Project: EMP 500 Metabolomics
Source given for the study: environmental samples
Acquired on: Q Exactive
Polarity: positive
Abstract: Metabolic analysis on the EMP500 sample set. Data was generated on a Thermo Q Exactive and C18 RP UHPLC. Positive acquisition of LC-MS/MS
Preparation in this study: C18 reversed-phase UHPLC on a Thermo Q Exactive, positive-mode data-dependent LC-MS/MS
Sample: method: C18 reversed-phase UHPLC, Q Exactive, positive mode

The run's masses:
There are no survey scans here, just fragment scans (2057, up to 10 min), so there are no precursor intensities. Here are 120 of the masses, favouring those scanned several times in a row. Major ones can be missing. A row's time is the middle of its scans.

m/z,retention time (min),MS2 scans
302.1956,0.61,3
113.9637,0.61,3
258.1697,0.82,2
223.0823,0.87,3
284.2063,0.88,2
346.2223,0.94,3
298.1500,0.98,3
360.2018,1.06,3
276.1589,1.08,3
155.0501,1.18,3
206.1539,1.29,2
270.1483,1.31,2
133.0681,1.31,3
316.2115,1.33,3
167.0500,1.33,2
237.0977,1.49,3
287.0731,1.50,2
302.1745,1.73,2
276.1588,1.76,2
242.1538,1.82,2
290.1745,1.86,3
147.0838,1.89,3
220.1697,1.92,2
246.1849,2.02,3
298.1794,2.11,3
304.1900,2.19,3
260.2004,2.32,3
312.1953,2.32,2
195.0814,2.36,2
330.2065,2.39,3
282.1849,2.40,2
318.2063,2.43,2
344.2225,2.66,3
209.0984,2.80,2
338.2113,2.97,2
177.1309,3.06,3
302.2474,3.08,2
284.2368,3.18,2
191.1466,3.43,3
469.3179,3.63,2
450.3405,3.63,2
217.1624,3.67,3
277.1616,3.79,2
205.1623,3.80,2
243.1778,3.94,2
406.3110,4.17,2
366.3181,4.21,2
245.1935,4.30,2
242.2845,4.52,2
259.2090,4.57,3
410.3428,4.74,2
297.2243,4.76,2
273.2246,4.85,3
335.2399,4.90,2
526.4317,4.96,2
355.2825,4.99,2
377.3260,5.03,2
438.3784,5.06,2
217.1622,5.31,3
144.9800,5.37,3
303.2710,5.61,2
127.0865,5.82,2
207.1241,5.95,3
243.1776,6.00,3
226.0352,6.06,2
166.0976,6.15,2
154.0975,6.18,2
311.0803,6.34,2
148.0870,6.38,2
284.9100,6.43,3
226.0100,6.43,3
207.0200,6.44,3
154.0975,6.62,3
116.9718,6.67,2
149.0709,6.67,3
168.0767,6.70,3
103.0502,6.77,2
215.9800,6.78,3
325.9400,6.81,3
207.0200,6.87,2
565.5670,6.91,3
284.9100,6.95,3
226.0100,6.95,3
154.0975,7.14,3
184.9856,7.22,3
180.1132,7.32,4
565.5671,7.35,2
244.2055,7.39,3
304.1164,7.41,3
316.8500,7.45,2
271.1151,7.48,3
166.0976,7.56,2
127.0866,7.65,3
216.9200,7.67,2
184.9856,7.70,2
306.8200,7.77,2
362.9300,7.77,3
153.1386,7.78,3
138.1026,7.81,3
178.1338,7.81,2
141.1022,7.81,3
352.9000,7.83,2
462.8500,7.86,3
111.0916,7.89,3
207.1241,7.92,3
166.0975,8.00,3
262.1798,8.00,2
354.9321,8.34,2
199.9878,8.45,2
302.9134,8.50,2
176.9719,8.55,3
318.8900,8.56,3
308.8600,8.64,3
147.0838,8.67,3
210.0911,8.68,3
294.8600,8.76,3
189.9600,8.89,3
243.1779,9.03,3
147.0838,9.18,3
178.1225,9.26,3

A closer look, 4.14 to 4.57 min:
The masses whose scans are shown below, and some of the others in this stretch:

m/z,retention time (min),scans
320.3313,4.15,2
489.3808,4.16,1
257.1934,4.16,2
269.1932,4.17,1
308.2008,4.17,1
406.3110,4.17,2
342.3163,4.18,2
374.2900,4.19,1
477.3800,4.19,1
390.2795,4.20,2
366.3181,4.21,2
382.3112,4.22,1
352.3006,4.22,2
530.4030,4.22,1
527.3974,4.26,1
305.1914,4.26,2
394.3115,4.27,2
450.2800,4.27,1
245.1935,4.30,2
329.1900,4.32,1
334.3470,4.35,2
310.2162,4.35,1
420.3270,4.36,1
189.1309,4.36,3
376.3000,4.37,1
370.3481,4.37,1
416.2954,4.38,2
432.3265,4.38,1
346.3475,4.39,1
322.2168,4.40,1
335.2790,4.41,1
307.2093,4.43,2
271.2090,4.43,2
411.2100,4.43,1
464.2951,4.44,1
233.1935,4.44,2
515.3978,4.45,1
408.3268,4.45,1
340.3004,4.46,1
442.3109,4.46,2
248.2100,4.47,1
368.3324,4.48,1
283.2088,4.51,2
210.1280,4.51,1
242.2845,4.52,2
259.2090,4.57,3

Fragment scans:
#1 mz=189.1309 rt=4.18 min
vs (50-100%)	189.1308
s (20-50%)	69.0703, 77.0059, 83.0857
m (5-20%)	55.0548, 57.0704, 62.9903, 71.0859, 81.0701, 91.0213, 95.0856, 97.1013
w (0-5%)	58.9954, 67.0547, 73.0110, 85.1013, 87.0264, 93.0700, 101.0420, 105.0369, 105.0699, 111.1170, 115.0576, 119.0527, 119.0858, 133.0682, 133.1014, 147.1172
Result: Likely formula C10H20OS ([M+H]+, ion C10H21OS+). Estimated probability 0.90.
Peak formulas, by exact mass:
  m/z 189.1308 precursor
  m/z 133.0682 C6H13OS+ (loss of C4H8)
  m/z 119.0527 C5H11OS+ (loss of C5H10)
  m/z 115.0576 C6H11S+ (loss of C4H10O)
  m/z 111.1170 C8H15+ (loss of C2H6OS)
  m/z 105.0369 C4H9OS+ (loss of C6H12)
  m/z 101.0420 C5H9S+ (loss of C5H12O)
  m/z 97.1013 C7H13+ (loss of C3H8OS)
  m/z 95.0856 C7H11+
  m/z 93.0700 C7H9+
  m/z 91.0213 C3H7OS+ (loss of C7H14)
  m/z 87.0264 C4H7S+
  m/z 85.1013 C6H13+
  m/z 83.0857 C6H11+
  m/z 81.0701 C6H9+
  m/z 77.0059 C2H5OS+
  m/z 73.0110 C3H5S+
  m/z 71.0859 C5H11+
  m/z 69.0703 C5H9+
  m/z 67.0547 C5H7+
  m/z 62.9903 CH3OS+
  m/z 58.9954 C2H3S+
  m/z 57.0704 C4H9+
  m/z 55.0548 C4H7+

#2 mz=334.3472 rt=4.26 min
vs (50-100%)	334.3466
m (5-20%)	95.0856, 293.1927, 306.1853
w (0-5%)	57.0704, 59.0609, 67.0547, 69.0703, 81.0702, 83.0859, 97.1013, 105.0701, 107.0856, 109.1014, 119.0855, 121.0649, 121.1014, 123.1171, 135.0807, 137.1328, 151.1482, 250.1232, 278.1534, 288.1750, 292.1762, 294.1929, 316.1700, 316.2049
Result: Fragments with one fitting formula: 151.1482 C11H19+, 137.1328 C10H17+, 123.1171 C9H15+, 121.1014 C9H13+, 119.0855 C9H11+, 109.1014 C8H13+, 107.0856 C8H11+, 105.0701 C8H9+, 97.1013 C7H13+, 95.0856 C7H11+, 83.0859 C6H11+, 81.0702 C6H9+, 69.0703 C5H9+, 67.0547 C5H7+, 59.0609 C2H7N2+, 57.0704 C4H9+.

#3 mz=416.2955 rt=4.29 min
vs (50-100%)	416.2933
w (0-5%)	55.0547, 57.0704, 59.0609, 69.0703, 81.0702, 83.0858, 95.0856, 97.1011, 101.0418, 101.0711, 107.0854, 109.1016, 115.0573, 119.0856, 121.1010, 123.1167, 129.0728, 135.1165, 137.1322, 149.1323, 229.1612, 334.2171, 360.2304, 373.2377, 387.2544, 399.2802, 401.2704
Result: Fragments with one fitting formula: 149.1323 C11H17+, 137.1322 C10H17+, 135.1165 C10H15+, 123.1167 C9H15+, 121.1010 C9H13+, 119.0856 C9H11+, 109.1016 C8H13+, 107.0854 C8H11+, 101.0711 C4H9N2O+, 97.1011 C7H13+, 95.0856 C7H11+, 83.0858 C6H11+, 81.0702 C6H9+, 69.0703 C5H9+, 59.0609 C2H7N2+, 57.0704 C4H9+, 55.0547 C4H7+.

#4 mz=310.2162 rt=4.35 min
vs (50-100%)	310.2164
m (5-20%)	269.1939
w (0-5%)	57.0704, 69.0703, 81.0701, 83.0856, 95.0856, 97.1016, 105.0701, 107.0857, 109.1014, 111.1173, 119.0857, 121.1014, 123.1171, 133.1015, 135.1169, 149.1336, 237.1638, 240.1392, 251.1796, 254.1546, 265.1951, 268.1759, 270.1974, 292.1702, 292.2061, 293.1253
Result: Best ion formula, uncertain: C21H28NO+.

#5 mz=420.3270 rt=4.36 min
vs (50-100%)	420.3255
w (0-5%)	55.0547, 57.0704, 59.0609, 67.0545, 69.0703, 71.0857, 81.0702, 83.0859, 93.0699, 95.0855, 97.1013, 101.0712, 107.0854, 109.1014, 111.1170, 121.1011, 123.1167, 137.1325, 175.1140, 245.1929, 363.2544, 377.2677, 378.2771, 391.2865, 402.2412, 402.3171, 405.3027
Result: Ranked ion formulas (unconfirmed): C29H42NO+, score 0.88. The first would be C29H41NO as [M+H]+. If C29H42NO+: fragment formulas: 402.3171 C29H40N+, 378.2771 C26H36NO+, 137.1325 C10H17+, 123.1167 C9H15+, 121.1011 C9H13+, 111.1170 C8H15+, 109.1014 C8H13+, 107.0854 C8H11+, 97.1013 C7H13+, 95.0855 C7H11+, 93.0699 C7H9+, 83.0859 C6H11+, 81.0702 C6H9+, 71.0857 C5H11+, 69.0703 C5H9+, 67.0545 C5H7+, 57.0704 C4H9+, 55.0547 C4H7+. Mass differences fit H2O to 402.3171.

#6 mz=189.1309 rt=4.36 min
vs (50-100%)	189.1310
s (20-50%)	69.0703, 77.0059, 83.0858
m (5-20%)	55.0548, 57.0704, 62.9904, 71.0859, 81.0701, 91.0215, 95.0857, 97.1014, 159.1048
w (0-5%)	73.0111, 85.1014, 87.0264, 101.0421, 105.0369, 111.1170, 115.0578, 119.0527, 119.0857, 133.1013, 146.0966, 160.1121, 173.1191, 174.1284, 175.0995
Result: Likely formula C10H20OS ([M+H]+, ion C10H21OS+). Estimated probability 0.89.
Peak formulas, by exact mass:
  m/z 189.1310 precursor
  m/z 119.0527 C5H11OS+ (loss of C5H10)
  m/z 115.0578 C6H11S+ (loss of C4H10O)
  m/z 111.1170 C8H15+ (loss of C2H6OS)
  m/z 105.0369 C4H9OS+ (loss of C6H12)
  m/z 101.0421 C5H9S+ (loss of C5H12O)
  m/z 97.1014 C7H13+ (loss of C3H8OS)
  m/z 95.0857 C7H11+
  m/z 91.0215 C3H7OS+ (loss of C7H14)
  m/z 87.0264 C4H7S+
  m/z 85.1014 C6H13+
  m/z 83.0858 C6H11+
  m/z 81.0701 C6H9+
  m/z 77.0059 C2H5OS+
  m/z 73.0111 C3H5S+
  m/z 71.0859 C5H11+
  m/z 69.0703 C5H9+
  m/z 62.9904 CH3OS+
  m/z 57.0704 C4H9+
  m/z 55.0548 C4H7+

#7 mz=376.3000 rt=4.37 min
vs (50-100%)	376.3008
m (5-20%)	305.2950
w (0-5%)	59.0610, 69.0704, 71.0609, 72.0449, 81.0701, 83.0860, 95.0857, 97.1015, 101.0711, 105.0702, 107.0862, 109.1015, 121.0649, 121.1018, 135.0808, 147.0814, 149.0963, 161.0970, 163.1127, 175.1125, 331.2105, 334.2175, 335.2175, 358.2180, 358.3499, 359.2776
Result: Fragments with one fitting formula: 163.1127 C11H15O+, 121.1018 C9H13+, 109.1015 C8H13+, 107.0862 C8H11+, 105.0702 C8H9+, 101.0711 C4H9N2O+, 97.1015 C7H13+, 95.0857 C7H11+, 83.0860 C6H11+, 81.0701 C6H9+, 72.0449 C3H6NO+, 71.0609 C3H7N2+, 69.0704 C5H9+, 59.0610 C2H7N2+.

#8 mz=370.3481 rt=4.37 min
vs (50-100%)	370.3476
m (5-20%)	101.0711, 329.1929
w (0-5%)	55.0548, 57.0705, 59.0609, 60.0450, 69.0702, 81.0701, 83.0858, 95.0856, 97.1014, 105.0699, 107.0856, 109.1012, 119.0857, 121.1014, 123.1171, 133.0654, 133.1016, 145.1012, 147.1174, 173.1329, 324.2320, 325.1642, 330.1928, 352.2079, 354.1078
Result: Fragments with one fitting formula: 173.1329 C13H17+, 147.1174 C11H15+, 145.1012 C11H13+, 133.1016 C10H13+, 123.1171 C9H15+, 121.1014 C9H13+, 119.0857 C9H11+, 109.1012 C8H13+, 107.0856 C8H11+, 105.0699 C8H9+, 101.0711 C4H9N2O+, 97.1014 C7H13+, 95.0856 C7H11+, 83.0858 C6H11+, 81.0701 C6H9+, 69.0702 C5H9+, 60.0450 C2H6NO+, 59.0609 C2H7N2+, 57.0705 C4H9+, 55.0548 C4H7+.

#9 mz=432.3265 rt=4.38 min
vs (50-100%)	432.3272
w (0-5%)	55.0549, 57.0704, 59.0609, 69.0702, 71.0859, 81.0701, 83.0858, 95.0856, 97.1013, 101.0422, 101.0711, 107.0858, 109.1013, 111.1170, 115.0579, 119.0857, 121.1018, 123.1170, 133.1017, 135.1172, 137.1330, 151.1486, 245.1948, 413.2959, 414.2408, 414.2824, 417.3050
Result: Ranked ion formulas (unconfirmed): C30H42NO+, score 0.40. Fragments with one fitting formula: 151.1486 C11H19+, 137.1330 C10H17+, 135.1172 C10H15+, 133.1017 C10H13+, 123.1170 C9H15+, 121.1018 C9H13+, 119.0857 C9H11+, 111.1170 C8H15+, 109.1013 C8H13+, 107.0858 C8H11+, 101.0711 C4H9N2O+, 97.1013 C7H13+, 95.0856 C7H11+, 83.0858 C6H11+, 81.0701 C6H9+, 71.0859 C5H11+, 69.0702 C5H9+, 59.0609 C2H7N2+, 57.0704 C4H9+, 55.0549 C4H7+.

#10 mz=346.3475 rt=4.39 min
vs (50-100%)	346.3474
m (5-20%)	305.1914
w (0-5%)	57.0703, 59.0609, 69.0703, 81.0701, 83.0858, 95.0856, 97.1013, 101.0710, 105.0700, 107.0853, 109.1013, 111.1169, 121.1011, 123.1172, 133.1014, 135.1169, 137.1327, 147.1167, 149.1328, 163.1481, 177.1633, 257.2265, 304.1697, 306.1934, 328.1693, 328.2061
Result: Fragments with one fitting formula: 163.1481 C12H19+, 149.1328 C11H17+, 147.1167 C11H15+, 137.1327 C10H17+, 135.1169 C10H15+, 133.1014 C10H13+, 123.1172 C9H15+, 121.1011 C9H13+, 111.1169 C8H15+, 109.1013 C8H13+, 107.0853 C8H11+, 105.0700 C8H9+, 101.0710 C4H9N2O+, 97.1013 C7H13+, 95.0856 C7H11+, 83.0858 C6H11+, 81.0701 C6H9+, 69.0703 C5H9+, 59.0609 C2H7N2+, 57.0703 C4H9+.

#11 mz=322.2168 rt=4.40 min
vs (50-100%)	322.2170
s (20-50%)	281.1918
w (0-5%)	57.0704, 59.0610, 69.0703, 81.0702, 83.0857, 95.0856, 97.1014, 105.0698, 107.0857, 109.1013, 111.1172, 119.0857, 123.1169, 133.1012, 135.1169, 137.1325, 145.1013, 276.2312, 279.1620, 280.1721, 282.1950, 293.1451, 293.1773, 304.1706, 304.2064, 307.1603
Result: Best ion formula, uncertain: C22H28NO+. Estimated probability 0.74.
Peak formulas, by exact mass:
  m/z 322.2170 precursor
  m/z 304.2064 C22H26N+ (loss of H2O)
  m/z 281.1918 C20H25O+ (loss of C2H3N)
  m/z 145.1013 C11H13+
  m/z 137.1325 C10H17+
  m/z 135.1169 C10H15+
  m/z 133.1012 C10H13+
  m/z 123.1169 C9H15+
  m/z 119.0857 C9H11+
  m/z 111.1172 C8H15+
  m/z 109.1013 C8H13+
  m/z 107.0857 C8H11+
  m/z 105.0698 C8H9+
  m/z 97.1014 C7H13+
  m/z 95.0856 C7H11+
  m/z 83.0857 C6H11+
  m/z 81.0702 C6H9+
  m/z 69.0703 C5H9+
  m/z 57.0704 C4H9+

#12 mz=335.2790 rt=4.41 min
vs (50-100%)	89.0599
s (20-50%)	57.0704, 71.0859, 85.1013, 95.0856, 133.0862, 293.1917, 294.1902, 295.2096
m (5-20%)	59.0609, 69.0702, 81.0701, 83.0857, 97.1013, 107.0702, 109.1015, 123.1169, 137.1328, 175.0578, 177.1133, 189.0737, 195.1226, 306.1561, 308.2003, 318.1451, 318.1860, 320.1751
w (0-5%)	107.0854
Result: Likely formula C18H38O5 ([M+H]+, ion C18H39O5+). Estimated probability 0.95. Likely class: Organooxygen compounds.
Peak formulas, by exact mass:
  m/z 195.1226 C8H19O5+
  m/z 137.1328 C10H17+
  m/z 123.1169 C9H15+
  m/z 109.1015 C8H13+
  m/z 107.0854 C8H11+
  m/z 107.0702 C4H11O3+
  m/z 97.1013 C7H13+
  m/z 95.0856 C7H11+
  m/z 85.1013 C6H13+
  m/z 83.0857 C6H11+
  m/z 81.0701 C6H9+
  m/z 71.0859 C5H11+
  m/z 69.0702 C5H9+
  m/z 57.0704 C4H9+
Chance of each structure for C18H38O5 [M+H]+:
  2-[2-[2-(2-decoxyethoxy)ethoxy]ethoxy]ethanol, CCCCCCCCCCOCCOCCOCCOCCO 0.41
  none of these 0.59

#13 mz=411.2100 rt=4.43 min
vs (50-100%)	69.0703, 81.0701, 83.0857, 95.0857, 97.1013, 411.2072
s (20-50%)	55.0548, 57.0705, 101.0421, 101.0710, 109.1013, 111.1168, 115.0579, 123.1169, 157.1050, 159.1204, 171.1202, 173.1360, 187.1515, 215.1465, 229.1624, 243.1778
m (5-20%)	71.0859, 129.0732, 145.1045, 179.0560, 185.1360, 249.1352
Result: Best ion formula, uncertain: C24H31N2O2S+. Estimated probability 0.57.
Peak formulas, by exact mass:
  m/z 411.2072 precursor
  m/z 229.1624 C13H25OS+
  m/z 215.1465 C12H23OS+
  m/z 187.1515 C11H23S+
  m/z 185.1360 C11H21S+
  m/z 173.1360 C10H21S+
  m/z 171.1202 C10H19S+
  m/z 159.1204 C9H19S+
  m/z 157.1050 C9H17S+
  m/z 145.1045 C8H17S+
  m/z 129.0732 C7H13S+
  m/z 123.1169 C9H15+
  m/z 115.0579 C6H11S+
  m/z 111.1168 C8H15+
  m/z 109.1013 C8H13+
  m/z 101.0710 C4H9N2O+
  m/z 101.0421 C5H9S+
  m/z 97.1013 C7H13+
  m/z 95.0857 C7H11+
  m/z 83.0857 C6H11+
  m/z 81.0701 C6H9+
  m/z 71.0859 C5H11+
  m/z 69.0703 C5H9+
  m/z 57.0705 C4H9+
  m/z 55.0548 C4H7+

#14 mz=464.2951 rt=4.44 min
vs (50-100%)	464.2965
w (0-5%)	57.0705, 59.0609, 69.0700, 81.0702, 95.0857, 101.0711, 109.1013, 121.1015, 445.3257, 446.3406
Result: Fragments with one fitting formula: 121.1015 C9H13+, 109.1013 C8H13+, 101.0711 C4H9N2O+, 95.0857 C7H11+, 81.0702 C6H9+, 69.0700 C5H9+, 59.0609 C2H7N2+, 57.0705 C4H9+.

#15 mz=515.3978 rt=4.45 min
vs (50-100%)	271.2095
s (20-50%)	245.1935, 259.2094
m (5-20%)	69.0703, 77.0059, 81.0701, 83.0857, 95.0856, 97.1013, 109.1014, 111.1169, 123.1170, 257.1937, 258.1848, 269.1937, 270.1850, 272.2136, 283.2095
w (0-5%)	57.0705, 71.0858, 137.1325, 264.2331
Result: Fragments with one fitting formula: 123.1170 C9H15+, 111.1169 C8H15+, 109.1014 C8H13+, 97.1013 C7H13+, 95.0856 C7H11+, 83.0857 C6H11+, 81.0701 C6H9+, 69.0703 C5H9+.

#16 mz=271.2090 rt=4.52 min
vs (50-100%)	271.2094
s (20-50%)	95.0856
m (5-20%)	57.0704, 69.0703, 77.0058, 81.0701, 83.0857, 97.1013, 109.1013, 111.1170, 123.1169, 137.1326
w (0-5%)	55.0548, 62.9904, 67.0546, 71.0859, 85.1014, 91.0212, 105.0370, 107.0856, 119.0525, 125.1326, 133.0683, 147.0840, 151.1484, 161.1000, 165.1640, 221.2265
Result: The ion is C16H31OS+. This scan alone may not settle the call. Estimated probability 0.93.
Peak formulas, by exact mass:
  m/z 271.2094 precursor
  m/z 221.2265 C16H29+ (loss of H2OS)
  m/z 165.1640 C12H21+
  m/z 161.1000 C8H17OS+
  m/z 151.1484 C11H19+
  m/z 147.0840 C7H15OS+
  m/z 137.1326 C10H17+
  m/z 133.0683 C6H13OS+
  m/z 125.1326 C9H17+
  m/z 123.1169 C9H15+
  m/z 119.0525 C5H11OS+
  m/z 111.1170 C8H15+
  m/z 109.1013 C8H13+
  m/z 107.0856 C8H11+
  m/z 105.0370 C4H9OS+
  m/z 97.1013 C7H13+
  m/z 95.0856 C7H11+
  m/z 91.0212 C3H7OS+
  m/z 85.1014 C6H13+
  m/z 83.0857 C6H11+
  m/z 81.0701 C6H9+
  m/z 77.0058 C2H5OS+
  m/z 71.0859 C5H11+
  m/z 69.0703 C5H9+
  m/z 67.0546 C5H7+
  m/z 62.9904 CH3OS+
  m/z 57.0704 C4H9+
  m/z 55.0548 C4H7+

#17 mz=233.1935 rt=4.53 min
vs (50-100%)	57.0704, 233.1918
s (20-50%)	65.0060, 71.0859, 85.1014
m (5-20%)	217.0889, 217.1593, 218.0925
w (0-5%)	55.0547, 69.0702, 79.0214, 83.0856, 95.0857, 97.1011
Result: Likely formula C13H28OS ([M+H]+, ion C13H29OS+). Estimated probability 0.94.
Peak formulas, by exact mass:
  m/z 233.1918 precursor
  m/z 97.1011 C7H13+
  m/z 85.1014 C6H13+
  m/z 83.0856 C6H11+
  m/z 79.0214 C2H7OS+
  m/z 71.0859 C5H11+
  m/z 69.0702 C5H9+
  m/z 65.0060 CH5OS+
  m/z 57.0704 C4H9+
Chance of each structure for C13H28OS [M+H]+:
  1-methylsulfinyldodecane, CCCCCCCCCCCCS(C)=O 0.47
  none of these 0.53

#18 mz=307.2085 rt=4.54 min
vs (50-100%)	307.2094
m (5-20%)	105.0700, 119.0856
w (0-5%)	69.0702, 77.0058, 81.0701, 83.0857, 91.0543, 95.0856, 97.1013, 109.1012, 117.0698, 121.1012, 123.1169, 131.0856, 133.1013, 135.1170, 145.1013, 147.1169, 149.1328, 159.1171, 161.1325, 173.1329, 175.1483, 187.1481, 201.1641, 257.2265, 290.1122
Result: Ranked ion formulas (unconfirmed): C19H31OS+, score 0.58. If C19H31OS+: assigned ions: 257.2265 C19H29+, 201.1641 C15H21+, 187.1481 C14H19+, 175.1483 C13H19+, 173.1329 C13H17+, 161.1325 C12H17+, 159.1171 C12H15+, 149.1328 C11H17+, 147.1169 C11H15+, 145.1013 C11H13+, 135.1170 C10H15+, 133.1013 C10H13+, 131.0856 C10H11+, 123.1169 C9H15+, 121.1012 C9H13+, 119.0856 C9H11+, 117.0698 C9H9+, 109.1012 C8H13+, 105.0700 C8H9+, 97.1013 C7H13+, 95.0856 C7H11+, 91.0543 C7H7+, 83.0857 C6H11+, 81.0701 C6H9+, 77.0058 C2H5OS+, 69.0702 C5H9+.

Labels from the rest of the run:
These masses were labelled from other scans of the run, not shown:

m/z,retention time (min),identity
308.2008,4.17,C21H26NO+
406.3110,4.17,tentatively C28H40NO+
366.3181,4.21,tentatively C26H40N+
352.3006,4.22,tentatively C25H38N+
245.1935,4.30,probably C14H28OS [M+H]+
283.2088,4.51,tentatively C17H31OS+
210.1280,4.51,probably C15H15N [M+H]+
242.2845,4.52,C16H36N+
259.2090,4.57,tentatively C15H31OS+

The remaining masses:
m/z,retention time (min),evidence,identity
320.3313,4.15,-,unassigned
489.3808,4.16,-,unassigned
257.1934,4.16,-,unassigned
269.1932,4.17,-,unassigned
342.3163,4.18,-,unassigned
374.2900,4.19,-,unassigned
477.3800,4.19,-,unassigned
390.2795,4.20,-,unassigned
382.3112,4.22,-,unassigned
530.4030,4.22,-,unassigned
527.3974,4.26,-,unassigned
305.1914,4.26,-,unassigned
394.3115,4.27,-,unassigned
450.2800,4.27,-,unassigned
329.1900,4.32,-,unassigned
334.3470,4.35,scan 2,unassigned
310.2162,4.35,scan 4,tentatively C21H28NO+
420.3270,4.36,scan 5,unassigned
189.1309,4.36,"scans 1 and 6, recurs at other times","probably C10H20OS [M+H]+ (perhaps background, or a peak's tail)"
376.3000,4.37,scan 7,unassigned
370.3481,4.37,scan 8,unassigned
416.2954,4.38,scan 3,unassigned
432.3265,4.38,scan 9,unassigned
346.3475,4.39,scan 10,unassigned
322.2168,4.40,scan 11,tentatively C22H28NO+
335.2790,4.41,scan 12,probably C18H38O5 [M+H]+
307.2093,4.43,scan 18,unassigned
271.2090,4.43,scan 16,probably C16H31OS+
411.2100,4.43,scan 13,tentatively C24H31N2O2S+
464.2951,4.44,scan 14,unassigned
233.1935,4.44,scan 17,probably C13H28OS [M+H]+
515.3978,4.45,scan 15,unassigned
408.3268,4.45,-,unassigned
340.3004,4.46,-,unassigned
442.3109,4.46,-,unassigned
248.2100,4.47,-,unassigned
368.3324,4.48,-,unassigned